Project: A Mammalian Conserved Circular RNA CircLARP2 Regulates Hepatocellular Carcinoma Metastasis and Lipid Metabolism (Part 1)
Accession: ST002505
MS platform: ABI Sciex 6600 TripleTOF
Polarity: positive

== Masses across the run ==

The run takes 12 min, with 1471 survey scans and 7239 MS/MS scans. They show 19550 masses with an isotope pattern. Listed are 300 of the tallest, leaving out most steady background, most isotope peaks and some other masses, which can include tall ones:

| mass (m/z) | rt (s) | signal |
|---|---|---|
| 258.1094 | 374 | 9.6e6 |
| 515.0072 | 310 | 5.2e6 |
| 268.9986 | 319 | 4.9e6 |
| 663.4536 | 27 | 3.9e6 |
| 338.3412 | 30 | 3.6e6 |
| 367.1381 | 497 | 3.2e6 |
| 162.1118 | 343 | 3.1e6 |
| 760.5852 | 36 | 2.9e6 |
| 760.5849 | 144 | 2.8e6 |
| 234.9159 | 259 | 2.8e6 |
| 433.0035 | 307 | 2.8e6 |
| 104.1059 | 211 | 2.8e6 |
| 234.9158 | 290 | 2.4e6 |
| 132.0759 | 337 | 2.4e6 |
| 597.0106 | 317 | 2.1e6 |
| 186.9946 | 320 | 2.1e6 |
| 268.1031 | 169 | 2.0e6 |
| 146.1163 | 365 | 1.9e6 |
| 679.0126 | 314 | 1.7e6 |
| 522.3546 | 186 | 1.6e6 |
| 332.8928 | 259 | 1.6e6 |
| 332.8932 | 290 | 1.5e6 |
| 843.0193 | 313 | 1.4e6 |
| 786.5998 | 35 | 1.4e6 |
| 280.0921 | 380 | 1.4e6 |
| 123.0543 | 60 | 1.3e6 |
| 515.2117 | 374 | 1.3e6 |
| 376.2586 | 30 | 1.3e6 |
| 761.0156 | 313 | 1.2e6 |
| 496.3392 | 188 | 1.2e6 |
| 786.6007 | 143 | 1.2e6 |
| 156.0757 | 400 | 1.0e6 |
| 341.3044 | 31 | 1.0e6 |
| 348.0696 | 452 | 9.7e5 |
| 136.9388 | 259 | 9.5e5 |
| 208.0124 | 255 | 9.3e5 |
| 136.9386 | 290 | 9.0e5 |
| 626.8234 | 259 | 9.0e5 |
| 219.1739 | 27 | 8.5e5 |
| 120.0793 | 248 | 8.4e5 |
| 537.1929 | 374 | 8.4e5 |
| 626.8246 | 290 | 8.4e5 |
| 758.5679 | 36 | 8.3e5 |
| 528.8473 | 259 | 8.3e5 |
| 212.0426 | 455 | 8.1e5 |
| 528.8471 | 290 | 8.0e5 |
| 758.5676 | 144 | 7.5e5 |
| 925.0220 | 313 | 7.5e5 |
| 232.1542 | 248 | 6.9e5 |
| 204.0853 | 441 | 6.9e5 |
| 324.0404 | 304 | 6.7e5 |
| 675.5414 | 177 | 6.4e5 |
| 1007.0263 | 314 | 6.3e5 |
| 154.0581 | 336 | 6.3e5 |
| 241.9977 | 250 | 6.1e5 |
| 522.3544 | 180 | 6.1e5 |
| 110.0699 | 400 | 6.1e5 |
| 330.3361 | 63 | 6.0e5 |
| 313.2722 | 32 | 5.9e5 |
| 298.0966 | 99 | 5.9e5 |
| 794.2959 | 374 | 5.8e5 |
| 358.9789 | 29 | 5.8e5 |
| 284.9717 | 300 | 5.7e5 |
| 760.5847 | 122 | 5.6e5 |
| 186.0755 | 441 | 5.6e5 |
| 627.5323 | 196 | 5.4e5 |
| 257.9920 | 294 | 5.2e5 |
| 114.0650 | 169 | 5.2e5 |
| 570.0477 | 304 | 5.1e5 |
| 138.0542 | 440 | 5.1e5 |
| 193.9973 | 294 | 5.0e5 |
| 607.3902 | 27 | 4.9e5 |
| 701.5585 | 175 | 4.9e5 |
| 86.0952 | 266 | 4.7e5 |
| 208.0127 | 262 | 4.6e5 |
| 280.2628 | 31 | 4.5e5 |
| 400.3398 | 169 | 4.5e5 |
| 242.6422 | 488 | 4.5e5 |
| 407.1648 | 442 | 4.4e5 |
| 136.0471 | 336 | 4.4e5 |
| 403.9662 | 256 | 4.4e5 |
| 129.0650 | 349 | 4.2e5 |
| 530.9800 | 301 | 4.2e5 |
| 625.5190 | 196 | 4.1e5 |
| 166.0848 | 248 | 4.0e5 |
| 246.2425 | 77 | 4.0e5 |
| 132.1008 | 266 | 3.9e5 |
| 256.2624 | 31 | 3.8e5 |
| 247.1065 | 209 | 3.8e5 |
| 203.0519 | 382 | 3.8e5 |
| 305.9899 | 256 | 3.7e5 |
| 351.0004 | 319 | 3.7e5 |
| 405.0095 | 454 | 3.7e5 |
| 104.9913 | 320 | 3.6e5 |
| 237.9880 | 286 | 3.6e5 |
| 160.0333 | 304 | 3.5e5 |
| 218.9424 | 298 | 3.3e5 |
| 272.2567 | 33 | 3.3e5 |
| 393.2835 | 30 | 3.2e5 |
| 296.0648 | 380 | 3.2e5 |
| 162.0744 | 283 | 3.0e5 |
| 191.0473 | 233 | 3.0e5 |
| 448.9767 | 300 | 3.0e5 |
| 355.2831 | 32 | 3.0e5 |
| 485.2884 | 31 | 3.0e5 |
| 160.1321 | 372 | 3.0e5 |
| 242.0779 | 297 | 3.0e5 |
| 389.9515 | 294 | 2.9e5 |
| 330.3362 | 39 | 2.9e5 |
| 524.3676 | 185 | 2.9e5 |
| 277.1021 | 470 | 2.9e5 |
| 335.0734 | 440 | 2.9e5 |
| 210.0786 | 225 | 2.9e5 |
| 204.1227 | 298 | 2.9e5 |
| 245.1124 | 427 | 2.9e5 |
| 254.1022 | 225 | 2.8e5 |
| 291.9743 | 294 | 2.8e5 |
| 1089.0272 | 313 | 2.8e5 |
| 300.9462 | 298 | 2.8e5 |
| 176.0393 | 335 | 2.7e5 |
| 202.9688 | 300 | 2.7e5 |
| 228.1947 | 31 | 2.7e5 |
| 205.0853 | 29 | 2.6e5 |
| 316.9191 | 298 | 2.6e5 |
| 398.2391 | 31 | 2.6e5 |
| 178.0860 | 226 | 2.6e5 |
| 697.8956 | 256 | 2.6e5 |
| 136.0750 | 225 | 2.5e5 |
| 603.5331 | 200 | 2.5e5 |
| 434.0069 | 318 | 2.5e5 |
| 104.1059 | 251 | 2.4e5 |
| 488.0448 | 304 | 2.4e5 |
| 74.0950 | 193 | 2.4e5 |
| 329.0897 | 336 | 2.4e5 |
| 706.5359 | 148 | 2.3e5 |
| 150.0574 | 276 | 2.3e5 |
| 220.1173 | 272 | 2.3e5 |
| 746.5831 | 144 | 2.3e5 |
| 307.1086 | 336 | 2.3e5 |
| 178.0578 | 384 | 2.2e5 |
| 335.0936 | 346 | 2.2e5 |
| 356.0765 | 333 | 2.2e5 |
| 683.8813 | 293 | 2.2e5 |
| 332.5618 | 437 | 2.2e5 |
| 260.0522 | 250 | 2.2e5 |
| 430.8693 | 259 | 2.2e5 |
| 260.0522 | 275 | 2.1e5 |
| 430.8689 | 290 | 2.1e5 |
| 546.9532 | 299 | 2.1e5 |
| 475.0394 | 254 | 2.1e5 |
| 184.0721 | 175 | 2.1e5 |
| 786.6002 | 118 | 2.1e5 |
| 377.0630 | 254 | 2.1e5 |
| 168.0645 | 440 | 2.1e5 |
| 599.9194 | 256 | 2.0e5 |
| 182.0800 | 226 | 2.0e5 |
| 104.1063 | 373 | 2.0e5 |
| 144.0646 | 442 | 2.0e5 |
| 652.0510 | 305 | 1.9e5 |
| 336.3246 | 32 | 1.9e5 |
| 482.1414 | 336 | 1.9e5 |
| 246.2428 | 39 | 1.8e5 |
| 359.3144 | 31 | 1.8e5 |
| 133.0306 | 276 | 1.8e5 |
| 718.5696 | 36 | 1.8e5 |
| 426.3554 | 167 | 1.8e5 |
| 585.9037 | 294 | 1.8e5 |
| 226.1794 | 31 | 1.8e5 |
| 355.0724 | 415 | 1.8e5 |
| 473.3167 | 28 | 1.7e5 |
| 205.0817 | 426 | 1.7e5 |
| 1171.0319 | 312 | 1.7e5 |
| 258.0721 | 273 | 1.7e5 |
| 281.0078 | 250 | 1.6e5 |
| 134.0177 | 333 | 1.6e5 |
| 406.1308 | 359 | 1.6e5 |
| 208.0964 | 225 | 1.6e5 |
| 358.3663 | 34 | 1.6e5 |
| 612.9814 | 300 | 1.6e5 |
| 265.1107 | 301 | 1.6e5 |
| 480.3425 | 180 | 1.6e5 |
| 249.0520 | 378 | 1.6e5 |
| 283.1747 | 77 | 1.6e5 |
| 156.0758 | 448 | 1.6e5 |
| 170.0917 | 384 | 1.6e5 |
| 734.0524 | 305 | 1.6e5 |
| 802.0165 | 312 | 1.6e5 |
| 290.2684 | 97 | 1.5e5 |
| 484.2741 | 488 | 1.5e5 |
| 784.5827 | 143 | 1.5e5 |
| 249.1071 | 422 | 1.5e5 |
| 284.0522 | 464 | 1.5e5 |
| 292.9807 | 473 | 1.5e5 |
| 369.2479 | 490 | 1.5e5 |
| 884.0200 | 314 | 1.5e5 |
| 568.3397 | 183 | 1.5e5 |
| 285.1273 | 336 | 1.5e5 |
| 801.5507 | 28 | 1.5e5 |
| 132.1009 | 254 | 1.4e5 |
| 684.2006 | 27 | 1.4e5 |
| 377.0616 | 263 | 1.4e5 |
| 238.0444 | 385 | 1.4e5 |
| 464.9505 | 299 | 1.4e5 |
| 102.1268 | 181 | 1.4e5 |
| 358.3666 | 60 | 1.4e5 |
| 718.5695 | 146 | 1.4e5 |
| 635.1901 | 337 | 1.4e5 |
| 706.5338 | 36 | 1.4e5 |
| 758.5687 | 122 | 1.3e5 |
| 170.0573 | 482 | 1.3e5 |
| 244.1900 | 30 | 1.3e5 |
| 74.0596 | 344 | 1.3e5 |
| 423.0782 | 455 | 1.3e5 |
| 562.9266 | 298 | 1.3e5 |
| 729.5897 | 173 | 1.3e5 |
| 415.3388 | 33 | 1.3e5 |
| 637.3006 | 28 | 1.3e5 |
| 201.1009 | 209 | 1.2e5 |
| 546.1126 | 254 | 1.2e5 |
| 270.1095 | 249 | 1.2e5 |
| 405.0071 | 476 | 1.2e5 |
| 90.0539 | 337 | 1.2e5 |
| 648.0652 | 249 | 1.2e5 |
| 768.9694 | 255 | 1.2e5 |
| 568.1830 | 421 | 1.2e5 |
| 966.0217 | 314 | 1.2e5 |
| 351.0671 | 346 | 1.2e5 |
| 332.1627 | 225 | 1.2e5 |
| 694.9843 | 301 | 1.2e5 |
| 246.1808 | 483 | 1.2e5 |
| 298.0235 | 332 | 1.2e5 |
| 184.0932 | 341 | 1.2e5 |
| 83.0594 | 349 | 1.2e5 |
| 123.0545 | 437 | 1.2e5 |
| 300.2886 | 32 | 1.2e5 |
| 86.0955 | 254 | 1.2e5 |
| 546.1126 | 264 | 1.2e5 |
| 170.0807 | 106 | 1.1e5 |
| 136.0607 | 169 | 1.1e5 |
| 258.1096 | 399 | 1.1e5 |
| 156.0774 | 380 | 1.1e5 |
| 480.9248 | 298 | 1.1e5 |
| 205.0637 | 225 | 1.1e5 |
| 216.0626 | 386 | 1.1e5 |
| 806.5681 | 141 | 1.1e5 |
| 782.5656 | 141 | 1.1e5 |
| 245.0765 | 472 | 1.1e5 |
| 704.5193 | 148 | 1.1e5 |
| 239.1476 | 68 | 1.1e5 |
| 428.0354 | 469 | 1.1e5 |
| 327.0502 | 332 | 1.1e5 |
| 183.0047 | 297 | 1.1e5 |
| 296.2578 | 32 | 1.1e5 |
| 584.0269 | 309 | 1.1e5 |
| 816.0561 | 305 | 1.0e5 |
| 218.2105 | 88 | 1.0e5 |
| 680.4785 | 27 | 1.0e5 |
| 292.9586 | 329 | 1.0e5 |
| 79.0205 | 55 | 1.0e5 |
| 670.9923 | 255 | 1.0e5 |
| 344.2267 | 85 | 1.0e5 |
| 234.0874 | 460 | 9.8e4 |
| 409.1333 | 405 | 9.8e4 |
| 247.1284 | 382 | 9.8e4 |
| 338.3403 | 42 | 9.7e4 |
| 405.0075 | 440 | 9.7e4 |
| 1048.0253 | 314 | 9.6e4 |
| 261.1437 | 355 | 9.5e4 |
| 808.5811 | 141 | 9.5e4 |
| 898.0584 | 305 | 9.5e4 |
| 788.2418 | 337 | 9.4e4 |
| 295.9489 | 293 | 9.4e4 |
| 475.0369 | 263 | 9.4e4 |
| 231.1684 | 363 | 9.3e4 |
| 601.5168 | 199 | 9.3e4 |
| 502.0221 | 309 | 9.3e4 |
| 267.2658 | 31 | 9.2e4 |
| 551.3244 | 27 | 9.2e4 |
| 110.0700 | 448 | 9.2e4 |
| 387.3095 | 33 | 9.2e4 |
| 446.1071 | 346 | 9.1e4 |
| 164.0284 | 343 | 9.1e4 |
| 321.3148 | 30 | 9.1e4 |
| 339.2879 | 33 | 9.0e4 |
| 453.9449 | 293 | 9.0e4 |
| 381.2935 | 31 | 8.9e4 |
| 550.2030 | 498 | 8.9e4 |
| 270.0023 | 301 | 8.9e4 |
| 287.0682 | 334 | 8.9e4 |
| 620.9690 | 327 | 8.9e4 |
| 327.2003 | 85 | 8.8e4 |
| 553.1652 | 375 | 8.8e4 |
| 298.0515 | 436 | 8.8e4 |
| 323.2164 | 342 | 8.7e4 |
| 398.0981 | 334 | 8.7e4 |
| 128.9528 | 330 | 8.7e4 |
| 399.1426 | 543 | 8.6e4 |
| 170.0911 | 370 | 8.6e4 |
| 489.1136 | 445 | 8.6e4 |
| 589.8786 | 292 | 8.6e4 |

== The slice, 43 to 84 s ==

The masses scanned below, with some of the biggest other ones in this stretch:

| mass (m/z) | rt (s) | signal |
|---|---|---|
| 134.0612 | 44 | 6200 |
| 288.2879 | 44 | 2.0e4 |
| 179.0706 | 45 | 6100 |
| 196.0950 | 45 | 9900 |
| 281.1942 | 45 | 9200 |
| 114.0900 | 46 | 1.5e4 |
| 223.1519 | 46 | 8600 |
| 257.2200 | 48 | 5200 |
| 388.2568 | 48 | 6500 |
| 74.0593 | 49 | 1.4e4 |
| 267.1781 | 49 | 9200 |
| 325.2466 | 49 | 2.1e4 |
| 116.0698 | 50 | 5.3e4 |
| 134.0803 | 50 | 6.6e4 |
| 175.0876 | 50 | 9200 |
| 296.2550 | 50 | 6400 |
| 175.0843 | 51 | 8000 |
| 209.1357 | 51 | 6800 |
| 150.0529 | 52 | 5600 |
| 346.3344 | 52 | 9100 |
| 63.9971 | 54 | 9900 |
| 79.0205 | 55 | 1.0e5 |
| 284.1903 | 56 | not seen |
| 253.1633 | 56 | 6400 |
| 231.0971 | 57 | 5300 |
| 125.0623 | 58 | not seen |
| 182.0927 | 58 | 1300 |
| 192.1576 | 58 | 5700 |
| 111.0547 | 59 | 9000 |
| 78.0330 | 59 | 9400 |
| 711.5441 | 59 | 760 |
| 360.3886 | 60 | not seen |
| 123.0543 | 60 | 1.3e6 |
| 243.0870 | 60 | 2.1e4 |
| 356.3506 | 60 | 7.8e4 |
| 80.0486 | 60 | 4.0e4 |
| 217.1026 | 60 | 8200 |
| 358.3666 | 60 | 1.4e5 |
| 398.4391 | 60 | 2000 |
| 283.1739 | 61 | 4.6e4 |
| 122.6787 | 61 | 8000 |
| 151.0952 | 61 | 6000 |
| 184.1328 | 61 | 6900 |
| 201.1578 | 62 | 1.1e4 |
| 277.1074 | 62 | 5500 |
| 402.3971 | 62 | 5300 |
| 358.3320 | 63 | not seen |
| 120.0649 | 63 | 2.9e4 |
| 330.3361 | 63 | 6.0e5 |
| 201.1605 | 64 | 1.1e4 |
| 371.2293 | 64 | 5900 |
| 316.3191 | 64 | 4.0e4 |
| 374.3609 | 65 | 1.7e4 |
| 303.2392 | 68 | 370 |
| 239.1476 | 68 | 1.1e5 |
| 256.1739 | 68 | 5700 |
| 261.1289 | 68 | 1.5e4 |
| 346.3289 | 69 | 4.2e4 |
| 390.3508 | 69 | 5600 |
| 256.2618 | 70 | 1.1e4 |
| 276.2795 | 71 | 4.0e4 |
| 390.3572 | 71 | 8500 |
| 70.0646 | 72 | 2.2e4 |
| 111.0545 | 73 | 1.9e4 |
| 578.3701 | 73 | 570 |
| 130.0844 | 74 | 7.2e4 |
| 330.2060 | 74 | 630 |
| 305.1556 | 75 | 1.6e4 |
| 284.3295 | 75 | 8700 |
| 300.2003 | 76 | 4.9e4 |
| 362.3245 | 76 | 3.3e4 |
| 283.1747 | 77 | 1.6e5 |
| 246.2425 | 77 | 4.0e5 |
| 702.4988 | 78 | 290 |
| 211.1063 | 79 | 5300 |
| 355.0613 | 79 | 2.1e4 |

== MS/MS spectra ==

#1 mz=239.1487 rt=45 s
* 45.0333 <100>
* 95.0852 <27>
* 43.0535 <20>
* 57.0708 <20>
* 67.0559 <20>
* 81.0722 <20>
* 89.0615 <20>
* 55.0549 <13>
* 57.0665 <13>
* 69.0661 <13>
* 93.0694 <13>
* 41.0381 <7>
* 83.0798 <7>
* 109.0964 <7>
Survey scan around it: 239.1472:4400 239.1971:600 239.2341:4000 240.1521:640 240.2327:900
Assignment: Best ion formula, uncertain: C10H23O6+. The spectrum may be mixed.
Peak formulas, by exact mass:
- 41.0381 = C3H5+
- 43.0535 = C3H7+
- 45.0333 = C2H5O+
- 55.0549 = C4H7+
- 57.0708 = C4H9+
- 93.0694 = C7H9+
- 95.0852 = C7H11+

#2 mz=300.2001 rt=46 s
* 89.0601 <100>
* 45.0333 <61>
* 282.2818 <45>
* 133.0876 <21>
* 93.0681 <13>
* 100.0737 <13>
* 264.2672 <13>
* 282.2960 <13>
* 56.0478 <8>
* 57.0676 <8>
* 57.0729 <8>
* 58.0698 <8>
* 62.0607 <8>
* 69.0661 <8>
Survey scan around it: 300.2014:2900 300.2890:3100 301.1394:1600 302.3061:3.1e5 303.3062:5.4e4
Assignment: Best ion formula, uncertain: C12H30NO7+. This scan alone may not settle the call. The spectrum may be mixed.
Peak formulas, by exact mass:
- 45.0333 = C2H5O+
- 89.0601 = C4H9O2+

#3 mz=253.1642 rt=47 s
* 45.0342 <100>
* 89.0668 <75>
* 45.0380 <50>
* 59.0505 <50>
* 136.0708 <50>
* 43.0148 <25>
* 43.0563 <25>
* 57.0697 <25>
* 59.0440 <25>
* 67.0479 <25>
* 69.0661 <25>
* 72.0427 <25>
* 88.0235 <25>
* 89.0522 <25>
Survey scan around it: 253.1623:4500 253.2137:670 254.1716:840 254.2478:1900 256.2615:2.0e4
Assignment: Fragments with one fitting formula: 59.0505 C3H7O+, 57.0697 C4H9+, 45.0342 C2H5O+. No confident formula. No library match.

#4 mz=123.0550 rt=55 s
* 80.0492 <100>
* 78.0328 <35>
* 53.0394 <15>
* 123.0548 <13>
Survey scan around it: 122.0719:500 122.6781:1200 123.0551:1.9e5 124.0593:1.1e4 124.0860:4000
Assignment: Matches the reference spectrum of Nicotinamide. Formula C6H6N2O, ion [M+H]+, structure N=C(O)c1cccnc1.
Peak formulas, by exact mass:
- 53.0394 = C4H5+ (loss of C2H2N2O)
- 78.0328 = C5H4N+ (loss of CH3NO)
- 80.0492 = C5H6N+ (loss of HNCO)
- 123.0548 = C6H7N2O+ precursor

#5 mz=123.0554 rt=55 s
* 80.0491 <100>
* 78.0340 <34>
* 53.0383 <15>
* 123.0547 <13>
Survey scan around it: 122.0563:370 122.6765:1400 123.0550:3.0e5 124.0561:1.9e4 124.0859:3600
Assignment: [M+H]+, C6H6N2O, N=C(O)c1cccnc1, Nicotinamide [level 2].
Peak formulas, by exact mass:
- 53.0383 = C4H5+ (loss of C2H2N2O)
- 78.0340 = C5H4N+ (loss of CH3NO)
- 80.0491 = C5H6N+ (loss of HNCO)
- 123.0547 = C6H7N2O+ precursor

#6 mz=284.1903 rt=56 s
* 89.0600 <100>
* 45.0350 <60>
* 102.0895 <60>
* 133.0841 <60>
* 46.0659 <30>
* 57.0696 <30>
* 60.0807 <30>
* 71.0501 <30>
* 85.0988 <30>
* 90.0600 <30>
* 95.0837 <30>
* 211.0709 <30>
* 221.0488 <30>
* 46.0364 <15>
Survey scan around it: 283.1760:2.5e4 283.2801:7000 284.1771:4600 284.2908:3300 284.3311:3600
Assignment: Fragments with one fitting formula: 71.0501 C4H7O+, 60.0807 C3H10N+, 57.0696 C4H9+, 46.0659 C2H8N+. No confident formula. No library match.

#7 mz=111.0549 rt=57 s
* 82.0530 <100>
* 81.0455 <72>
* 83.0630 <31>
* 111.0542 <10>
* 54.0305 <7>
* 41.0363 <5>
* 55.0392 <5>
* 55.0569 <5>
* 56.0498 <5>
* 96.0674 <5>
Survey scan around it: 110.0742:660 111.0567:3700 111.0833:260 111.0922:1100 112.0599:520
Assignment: Ion C5H7N2O+, likely [M+H]+ of C5H6N2O; structure open.
Peak formulas, by exact mass:
- 56.0498 = C3H6N+ (loss of C2HNO)
- 81.0455 = C4H5N2+ (loss of CH2O)
- 111.0542 = C5H7N2O+ precursor
Ranked candidates for C5H6N2O [M+H]+:
- Imidazole-4-acetaldehyde, O=CCc1c[nH]cn1: 55%
- something else: 45%

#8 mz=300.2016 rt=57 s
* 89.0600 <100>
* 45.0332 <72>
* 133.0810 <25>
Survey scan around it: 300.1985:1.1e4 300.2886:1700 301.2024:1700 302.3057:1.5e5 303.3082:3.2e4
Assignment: Hexaethylene glycol, OCCOCCOCCOCCOCCOCCO; C12H26O7, [M+NH4]+. No standard was run.
Peak formulas, by exact mass:
- 45.0332 = C2H5O+
- 89.0600 = C4H9O2+ from *CCOCCO
Ranked candidates for C12H26O7 [M+NH4]+:
- Hexaethylene glycol, OCCOCCOCCOCCOCCOCCO: 90%
- something else: 10%

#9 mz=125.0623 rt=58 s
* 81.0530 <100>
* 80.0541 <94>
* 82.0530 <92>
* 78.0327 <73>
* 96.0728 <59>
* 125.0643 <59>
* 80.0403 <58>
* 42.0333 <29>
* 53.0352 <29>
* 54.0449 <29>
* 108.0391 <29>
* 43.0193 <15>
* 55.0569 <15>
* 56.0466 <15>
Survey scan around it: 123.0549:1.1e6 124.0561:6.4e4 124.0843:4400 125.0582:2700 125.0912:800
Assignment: Neutral losses: CH3NO to 80.0403. No confident formula. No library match.

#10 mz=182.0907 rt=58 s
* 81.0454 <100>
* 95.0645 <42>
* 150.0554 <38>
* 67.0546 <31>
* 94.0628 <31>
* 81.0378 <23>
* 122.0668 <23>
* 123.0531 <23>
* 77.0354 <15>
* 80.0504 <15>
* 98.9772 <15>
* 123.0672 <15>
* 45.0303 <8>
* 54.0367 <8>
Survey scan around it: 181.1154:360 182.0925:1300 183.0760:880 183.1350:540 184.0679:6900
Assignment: No confident formula. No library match.

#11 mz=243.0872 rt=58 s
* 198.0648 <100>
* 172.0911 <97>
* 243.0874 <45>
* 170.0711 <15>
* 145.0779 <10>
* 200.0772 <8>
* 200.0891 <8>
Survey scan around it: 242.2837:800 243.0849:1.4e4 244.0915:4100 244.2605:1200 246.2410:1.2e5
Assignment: Neutral formula C12H10N4O2 ([M+H]+); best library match lumichrome, SMILES Cc1cc2nc3[nH]c(=O)[nH]c(=O)c3nc2cc1C. No standard was run, so an isomer is possible.
Peak formulas, by exact mass:
- 170.0711 = C10H8N3+ (loss of C2H3NO2)
- 198.0648 = C11H8N3O+ (loss of CH3NO)
- 243.0874 = C12H11N4O2+ precursor

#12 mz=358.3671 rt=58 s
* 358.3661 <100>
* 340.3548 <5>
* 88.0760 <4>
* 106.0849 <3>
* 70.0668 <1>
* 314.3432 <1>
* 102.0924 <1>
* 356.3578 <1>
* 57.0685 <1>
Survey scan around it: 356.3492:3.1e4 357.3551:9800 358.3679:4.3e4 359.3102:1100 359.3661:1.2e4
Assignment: The ion is C22H48NO2+.
Peak formulas, by exact mass:
- 57.0685 = C4H9+
- 314.3432 = C20H44NO+ (loss of C2H4O)
- 340.3548 = C22H46NO+ (loss of H2O)
- 358.3661 = C22H48NO2+ precursor

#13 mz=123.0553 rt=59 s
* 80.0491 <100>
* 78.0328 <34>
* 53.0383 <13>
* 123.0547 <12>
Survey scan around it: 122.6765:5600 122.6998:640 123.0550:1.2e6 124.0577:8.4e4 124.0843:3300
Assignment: Putatively Nicotinamide (C6H6N2O, [M+H]+): N=C(O)c1cccnc1.
Peak formulas, by exact mass:
- 53.0383 = C4H5+ (loss of C2H2N2O)
- 78.0328 = C5H4N+ (loss of CH3NO)
- 80.0491 = C5H6N+ (loss of HNCO)
- 123.0547 = C6H7N2O+ precursor

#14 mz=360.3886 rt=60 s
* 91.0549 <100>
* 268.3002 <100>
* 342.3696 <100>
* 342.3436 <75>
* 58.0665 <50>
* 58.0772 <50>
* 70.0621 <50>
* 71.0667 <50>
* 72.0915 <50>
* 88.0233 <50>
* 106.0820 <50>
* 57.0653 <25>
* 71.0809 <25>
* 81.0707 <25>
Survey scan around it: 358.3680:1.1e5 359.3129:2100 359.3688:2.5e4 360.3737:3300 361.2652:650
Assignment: Fragments with one fitting formula: 91.0549 C7H7+, 81.0707 C6H9+, 58.0665 C3H8N+. Often a marker: 91.0549 (benzyl or tropylium); isomers are possible. No confident formula. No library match.

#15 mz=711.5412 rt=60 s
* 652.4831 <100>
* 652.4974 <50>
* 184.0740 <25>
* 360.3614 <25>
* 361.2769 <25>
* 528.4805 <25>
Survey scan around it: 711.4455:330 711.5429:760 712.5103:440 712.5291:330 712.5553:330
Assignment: Formula candidates: C40H76N2O6P+, score 0.10. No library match.

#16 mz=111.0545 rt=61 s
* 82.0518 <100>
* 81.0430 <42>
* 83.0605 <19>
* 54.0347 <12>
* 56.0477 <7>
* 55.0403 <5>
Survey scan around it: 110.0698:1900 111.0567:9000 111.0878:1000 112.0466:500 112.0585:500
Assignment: Ion C5H7N2O+, likely [M+H]+ of C5H6N2O; structure open. Likely class: Azoles.
Peak formulas, by exact mass:
- 54.0347 = C3H4N+ (loss of C2H3NO)
- 83.0605 = C4H7N2+ (loss of CO)
Ranked candidates for C5H6N2O [M+H]+:
- Imidazole-4-acetaldehyde, O=CCc1c[nH]cn1: 55%
- something else: 45%

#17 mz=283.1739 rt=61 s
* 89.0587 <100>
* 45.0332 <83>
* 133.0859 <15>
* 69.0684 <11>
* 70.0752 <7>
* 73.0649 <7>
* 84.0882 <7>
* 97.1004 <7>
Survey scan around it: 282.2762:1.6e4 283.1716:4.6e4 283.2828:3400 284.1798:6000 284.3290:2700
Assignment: Hexaethylene glycol, OCCOCCOCCOCCOCCOCCO; C12H26O7, [M+H]+. No standard was run.
Peak formulas, by exact mass:
- 45.0332 = C2H5O+
- 73.0649 = C4H9O+
- 89.0587 = C4H9O2+ from *CCOCCO
- 97.1004 = C7H13+
- 133.0859 = C6H13O3+ from *CCOCCOCCO
Ranked candidates for C12H26O7 [M+H]+:
- Hexaethylene glycol, OCCOCCOCCOCCOCCOCCO: 92%
- something else: 8%

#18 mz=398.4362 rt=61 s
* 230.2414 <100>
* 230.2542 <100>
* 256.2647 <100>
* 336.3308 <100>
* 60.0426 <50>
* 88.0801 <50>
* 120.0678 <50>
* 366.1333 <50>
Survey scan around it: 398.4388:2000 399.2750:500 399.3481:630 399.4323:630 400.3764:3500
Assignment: Best ion formula, uncertain: C26H56NO+.

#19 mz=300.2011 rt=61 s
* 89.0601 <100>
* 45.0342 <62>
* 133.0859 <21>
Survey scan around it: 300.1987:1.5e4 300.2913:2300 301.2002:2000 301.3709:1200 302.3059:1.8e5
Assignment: Hexaethylene glycol, OCCOCCOCCOCCOCCOCCO; C12H26O7, [M+NH4]+. No standard was run.
Peak formulas, by exact mass:
- 45.0342 = C2H5O+
- 89.0601 = C4H9O2+ from *CCOCCO
- 133.0859 = C6H13O3+ from *CCOCCOCCO
Ranked candidates for C12H26O7 [M+NH4]+:
- Hexaethylene glycol, OCCOCCOCCOCCOCCOCCO: 91%
- something else: 9%

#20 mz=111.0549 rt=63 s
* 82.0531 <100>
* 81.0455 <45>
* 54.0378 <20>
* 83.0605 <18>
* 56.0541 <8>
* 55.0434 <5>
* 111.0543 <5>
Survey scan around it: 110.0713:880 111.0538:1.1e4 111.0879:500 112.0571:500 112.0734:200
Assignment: Ion C5H7N2O+, likely [M+H]+ of C5H6N2O; structure open.
Peak formulas, by exact mass:
- 81.0455 = C4H5N2+ (loss of CH2O)
- 83.0605 = C4H7N2+ (loss of CO)
- 111.0543 = C5H7N2O+ precursor
Ranked candidates for C5H6N2O [M+H]+:
- Imidazole-4-acetaldehyde, O=CCc1c[nH]cn1: 55%
- something else: 45%

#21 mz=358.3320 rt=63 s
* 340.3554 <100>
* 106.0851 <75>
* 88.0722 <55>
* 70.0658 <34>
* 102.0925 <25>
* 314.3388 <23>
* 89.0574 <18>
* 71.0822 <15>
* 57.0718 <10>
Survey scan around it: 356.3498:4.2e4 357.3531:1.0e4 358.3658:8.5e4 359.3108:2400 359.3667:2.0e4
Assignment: Best ion formula, uncertain: C21H44NO3+.

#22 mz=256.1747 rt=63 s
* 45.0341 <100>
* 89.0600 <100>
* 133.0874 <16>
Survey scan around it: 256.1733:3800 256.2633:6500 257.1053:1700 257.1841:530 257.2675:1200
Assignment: This mass peaks at the same time as that of scan 1, and the two masses fit one molecule, C10H22O6, as [M+H]+ there and [M+NH4]+ here. So this ion is probably C10H26NO6+.
Peak formulas, by exact mass:
- 45.0341 = C2H5O+
- 89.0600 = C4H9O2+
Ranked candidates for C10H22O6 [M+NH4]+:
- pentaethylene glycol, OCCOCCOCCOCCOCCO: 16%
- something else: 84%

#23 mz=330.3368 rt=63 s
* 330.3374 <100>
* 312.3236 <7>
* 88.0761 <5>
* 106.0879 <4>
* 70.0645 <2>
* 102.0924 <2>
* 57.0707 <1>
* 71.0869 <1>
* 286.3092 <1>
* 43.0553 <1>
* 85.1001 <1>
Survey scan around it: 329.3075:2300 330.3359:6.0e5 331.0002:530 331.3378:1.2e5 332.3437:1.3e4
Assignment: The ion is C20H44NO2+.
Peak formulas, by exact mass:
- 43.0553 = C3H7+
- 57.0707 = C4H9+
- 71.0869 = C5H11+
- 85.1001 = C6H13+
- 286.3092 = C18H40NO+ (loss of C2H4O)
- 312.3236 = C20H42NO+ (loss of H2O)
- 330.3374 = C20H44NO2+ precursor

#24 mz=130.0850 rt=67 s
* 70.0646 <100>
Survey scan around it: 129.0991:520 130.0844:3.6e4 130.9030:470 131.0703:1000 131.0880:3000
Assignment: The ion is C6H12NO2+.
Peak formulas, by exact mass:
- 70.0646 = C4H8N+ (loss of C2H4O2)
Ranked candidates for C6H11NO2 [M+H]+:
- O=C(O)CC1CCCN1: 11%
- something else: 89%

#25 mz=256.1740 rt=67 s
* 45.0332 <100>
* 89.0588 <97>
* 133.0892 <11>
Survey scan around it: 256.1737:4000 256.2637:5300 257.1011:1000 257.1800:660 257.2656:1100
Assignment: This mass peaks at the same time as that of scan 1, and together they fit one molecule, C10H22O6, as [M+H]+ there and [M+NH4]+ here. The ion is then C10H26NO6+.
Peak formulas, by exact mass:
- 45.0332 = C2H5O+
- 89.0588 = C4H9O2+
Ranked candidates for C10H22O6 [M+NH4]+:
- pentaethylene glycol, OCCOCCOCCOCCOCCO: 16%
- something else: 84%

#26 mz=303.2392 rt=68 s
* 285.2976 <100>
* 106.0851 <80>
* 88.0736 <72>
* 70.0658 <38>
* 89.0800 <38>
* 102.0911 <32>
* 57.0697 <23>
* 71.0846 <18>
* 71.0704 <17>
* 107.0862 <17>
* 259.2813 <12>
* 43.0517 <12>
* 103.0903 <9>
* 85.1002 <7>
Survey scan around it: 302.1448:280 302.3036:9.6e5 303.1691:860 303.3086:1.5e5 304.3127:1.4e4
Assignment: Fragments with one fitting formula: 106.0851 C4H12NO2+, 85.1002 C6H13+, 71.0846 C5H11+, 70.0658 C4H8N+, 57.0697 C4H9+. Often a marker: 70.0658 (proline immonium); isomers are possible. No confident formula. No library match. The spectrum may be mixed.

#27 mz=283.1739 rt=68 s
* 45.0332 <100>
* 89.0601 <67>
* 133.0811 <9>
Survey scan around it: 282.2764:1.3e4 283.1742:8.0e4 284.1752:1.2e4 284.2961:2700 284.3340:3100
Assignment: Appears at about the same time as scan 8, and the two masses fit one molecule, C12H26O7, as [M+NH4]+ there and [M+H]+ here. Hexaethylene glycol, OCCOCCOCCOCCOCCOCCO; C12H26O7, [M+H]+. No standard was run.
Peak formulas, by exact mass:
- 45.0332 = C2H5O+
- 89.0601 = C4H9O2+ from *CCOCCO
Ranked candidates for C12H26O7 [M+H]+:
- Hexaethylene glycol, OCCOCCOCCOCCOCCOCCO: 96%
- something else: 4%

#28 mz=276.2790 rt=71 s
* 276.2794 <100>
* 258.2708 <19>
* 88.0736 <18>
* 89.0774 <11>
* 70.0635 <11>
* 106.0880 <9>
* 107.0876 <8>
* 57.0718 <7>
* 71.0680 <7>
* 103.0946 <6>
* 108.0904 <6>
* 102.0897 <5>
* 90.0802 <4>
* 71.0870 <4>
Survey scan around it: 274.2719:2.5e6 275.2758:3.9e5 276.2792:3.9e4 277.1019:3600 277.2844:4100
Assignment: No confident formula. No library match.

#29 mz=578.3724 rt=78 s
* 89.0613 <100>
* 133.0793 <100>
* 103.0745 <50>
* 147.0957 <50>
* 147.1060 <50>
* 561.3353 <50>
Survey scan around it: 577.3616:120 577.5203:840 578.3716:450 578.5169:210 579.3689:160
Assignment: Ion C25H56NO13+, likely [M+NH4]+ of C25H52O13; structure open.

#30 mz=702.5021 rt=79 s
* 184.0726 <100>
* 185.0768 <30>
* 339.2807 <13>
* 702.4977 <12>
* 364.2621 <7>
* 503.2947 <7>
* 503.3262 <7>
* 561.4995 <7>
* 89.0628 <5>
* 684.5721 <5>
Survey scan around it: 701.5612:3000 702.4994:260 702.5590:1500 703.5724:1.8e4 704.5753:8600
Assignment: Probably PC 30:2, C38H72NO8P, as [M+H]+. The spectrum may be mixed.
Peak formulas, by exact mass:
- 184.0726 = C5H15NO4P+
- 561.4995 = C33H70O4P+
- 702.4977 = C38H73NO8P+ precursor

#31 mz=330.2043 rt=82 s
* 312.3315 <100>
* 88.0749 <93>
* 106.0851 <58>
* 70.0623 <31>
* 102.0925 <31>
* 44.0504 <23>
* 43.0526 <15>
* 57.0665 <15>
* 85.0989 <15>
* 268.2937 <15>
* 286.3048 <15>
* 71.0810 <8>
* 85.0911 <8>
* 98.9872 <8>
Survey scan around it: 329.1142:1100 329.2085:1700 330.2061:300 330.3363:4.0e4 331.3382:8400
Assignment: Fragments with one fitting formula: 106.0851 C4H12NO2+, 102.0925 C5H12NO+, 88.0749 C4H10NO+, 44.0504 C2H6N+. No confident formula. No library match. The spectrum may be mixed.

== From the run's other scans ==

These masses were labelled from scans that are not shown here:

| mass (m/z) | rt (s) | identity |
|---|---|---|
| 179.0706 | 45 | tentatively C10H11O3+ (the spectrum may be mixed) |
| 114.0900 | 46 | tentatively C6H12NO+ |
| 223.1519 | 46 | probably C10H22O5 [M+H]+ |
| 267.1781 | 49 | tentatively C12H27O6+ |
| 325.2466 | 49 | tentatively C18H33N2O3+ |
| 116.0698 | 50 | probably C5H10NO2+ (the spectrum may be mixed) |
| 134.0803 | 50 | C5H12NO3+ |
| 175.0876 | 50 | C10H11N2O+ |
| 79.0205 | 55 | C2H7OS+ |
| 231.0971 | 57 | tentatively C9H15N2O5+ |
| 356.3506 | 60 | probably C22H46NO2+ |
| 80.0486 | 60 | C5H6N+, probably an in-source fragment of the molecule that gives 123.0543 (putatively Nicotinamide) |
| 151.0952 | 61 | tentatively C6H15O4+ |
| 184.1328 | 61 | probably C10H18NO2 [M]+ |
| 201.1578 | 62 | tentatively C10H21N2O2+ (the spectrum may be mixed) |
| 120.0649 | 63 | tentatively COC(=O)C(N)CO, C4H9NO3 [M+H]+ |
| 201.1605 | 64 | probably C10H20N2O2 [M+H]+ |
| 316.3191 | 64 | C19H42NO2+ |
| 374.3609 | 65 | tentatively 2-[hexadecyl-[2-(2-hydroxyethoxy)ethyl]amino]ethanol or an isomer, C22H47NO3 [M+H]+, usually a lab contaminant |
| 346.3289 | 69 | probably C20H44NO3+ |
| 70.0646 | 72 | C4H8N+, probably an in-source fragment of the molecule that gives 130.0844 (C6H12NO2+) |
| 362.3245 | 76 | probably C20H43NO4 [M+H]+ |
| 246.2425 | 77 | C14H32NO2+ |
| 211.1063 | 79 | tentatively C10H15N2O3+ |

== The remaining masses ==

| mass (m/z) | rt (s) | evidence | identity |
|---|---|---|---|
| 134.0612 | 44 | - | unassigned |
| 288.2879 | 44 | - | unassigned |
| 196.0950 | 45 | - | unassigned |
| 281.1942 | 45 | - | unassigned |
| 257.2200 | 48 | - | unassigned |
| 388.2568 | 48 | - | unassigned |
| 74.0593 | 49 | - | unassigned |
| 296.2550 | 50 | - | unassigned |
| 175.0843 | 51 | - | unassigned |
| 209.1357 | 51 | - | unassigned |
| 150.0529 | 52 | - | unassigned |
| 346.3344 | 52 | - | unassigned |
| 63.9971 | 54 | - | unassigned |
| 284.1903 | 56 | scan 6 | unassigned |
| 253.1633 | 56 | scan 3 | unassigned |
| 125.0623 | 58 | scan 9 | unassigned |
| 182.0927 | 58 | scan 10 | unassigned |
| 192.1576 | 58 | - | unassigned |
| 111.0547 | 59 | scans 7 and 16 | probably C5H6N2O [M+H]+ |
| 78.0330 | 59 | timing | probably an in-source fragment of the molecule that gives 123.0543 (putatively Nicotinamide) |
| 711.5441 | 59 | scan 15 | unassigned |
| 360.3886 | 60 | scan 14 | unassigned |
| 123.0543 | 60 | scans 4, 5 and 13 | putatively Nicotinamide, C6H6N2O [M+H]+ |
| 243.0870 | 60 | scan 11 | putatively lumichrome, C12H10N4O2 [M+H]+ |
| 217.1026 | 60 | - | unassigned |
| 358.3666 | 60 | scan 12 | C22H48NO2+ |
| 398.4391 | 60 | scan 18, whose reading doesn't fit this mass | unassigned |
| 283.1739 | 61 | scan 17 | Hexaethylene glycol, C12H26O7 [M+H]+, usually a lab contaminant |
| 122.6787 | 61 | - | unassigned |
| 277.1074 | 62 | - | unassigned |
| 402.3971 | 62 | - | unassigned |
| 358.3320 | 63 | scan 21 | tentatively C21H44NO3+ (not in the survey scan, so doubtful) |
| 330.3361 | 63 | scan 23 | C20H44NO2+ |
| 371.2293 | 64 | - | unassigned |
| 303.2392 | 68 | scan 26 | unassigned |
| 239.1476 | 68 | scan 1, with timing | probably [M+H]+ of the molecule that gives 256.1739 (C10H22O6) |
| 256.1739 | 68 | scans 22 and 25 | probably C10H22O6 [M+NH4]+ |
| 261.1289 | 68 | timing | probably [M+Na]+ of the molecule that gives 256.1739 (C10H22O6) |
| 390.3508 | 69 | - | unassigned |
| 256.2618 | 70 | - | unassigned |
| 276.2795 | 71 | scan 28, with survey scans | probably an isotope peak of 274.2739 |
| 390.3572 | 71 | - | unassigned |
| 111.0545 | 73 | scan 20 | probably C5H6N2O [M+H]+ |
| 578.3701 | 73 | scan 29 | probably C25H52O13 [M+NH4]+ |
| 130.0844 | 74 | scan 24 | C6H12NO2+ |
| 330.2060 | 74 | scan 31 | unassigned |
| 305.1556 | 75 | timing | probably [M+Na]+ of the molecule that gives 283.1747 (Hexaethylene glycol), usually a lab contaminant |
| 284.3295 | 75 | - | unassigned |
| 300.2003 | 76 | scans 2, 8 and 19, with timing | probably [M+NH4]+ of the molecule that gives 283.1747 (Hexaethylene glycol), usually a lab contaminant |
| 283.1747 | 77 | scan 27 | Hexaethylene glycol, C12H26O7 [M+H]+, usually a lab contaminant |
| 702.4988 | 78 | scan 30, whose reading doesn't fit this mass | unassigned |
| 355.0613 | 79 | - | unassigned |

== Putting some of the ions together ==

- At 60 s, 3 masses probably come from one molecule, putatively Nicotinamide (C6H6N2O): 123.0543 [M+H]+, 78.0330 fragment and 80.0486 fragment.
- At 68 s, 3 masses probably come from one molecule, C10H22O6: 256.1739 [M+NH4]+, 239.1476 [M+H]+ and 261.1289 [M+Na]+.
- At 77 s, 3 masses probably come from one molecule, Hexaethylene glycol (C12H26O7), usually a lab contaminant: 283.1747 [M+H]+, 305.1556 [M+Na]+ and 300.2003 [M+NH4]+.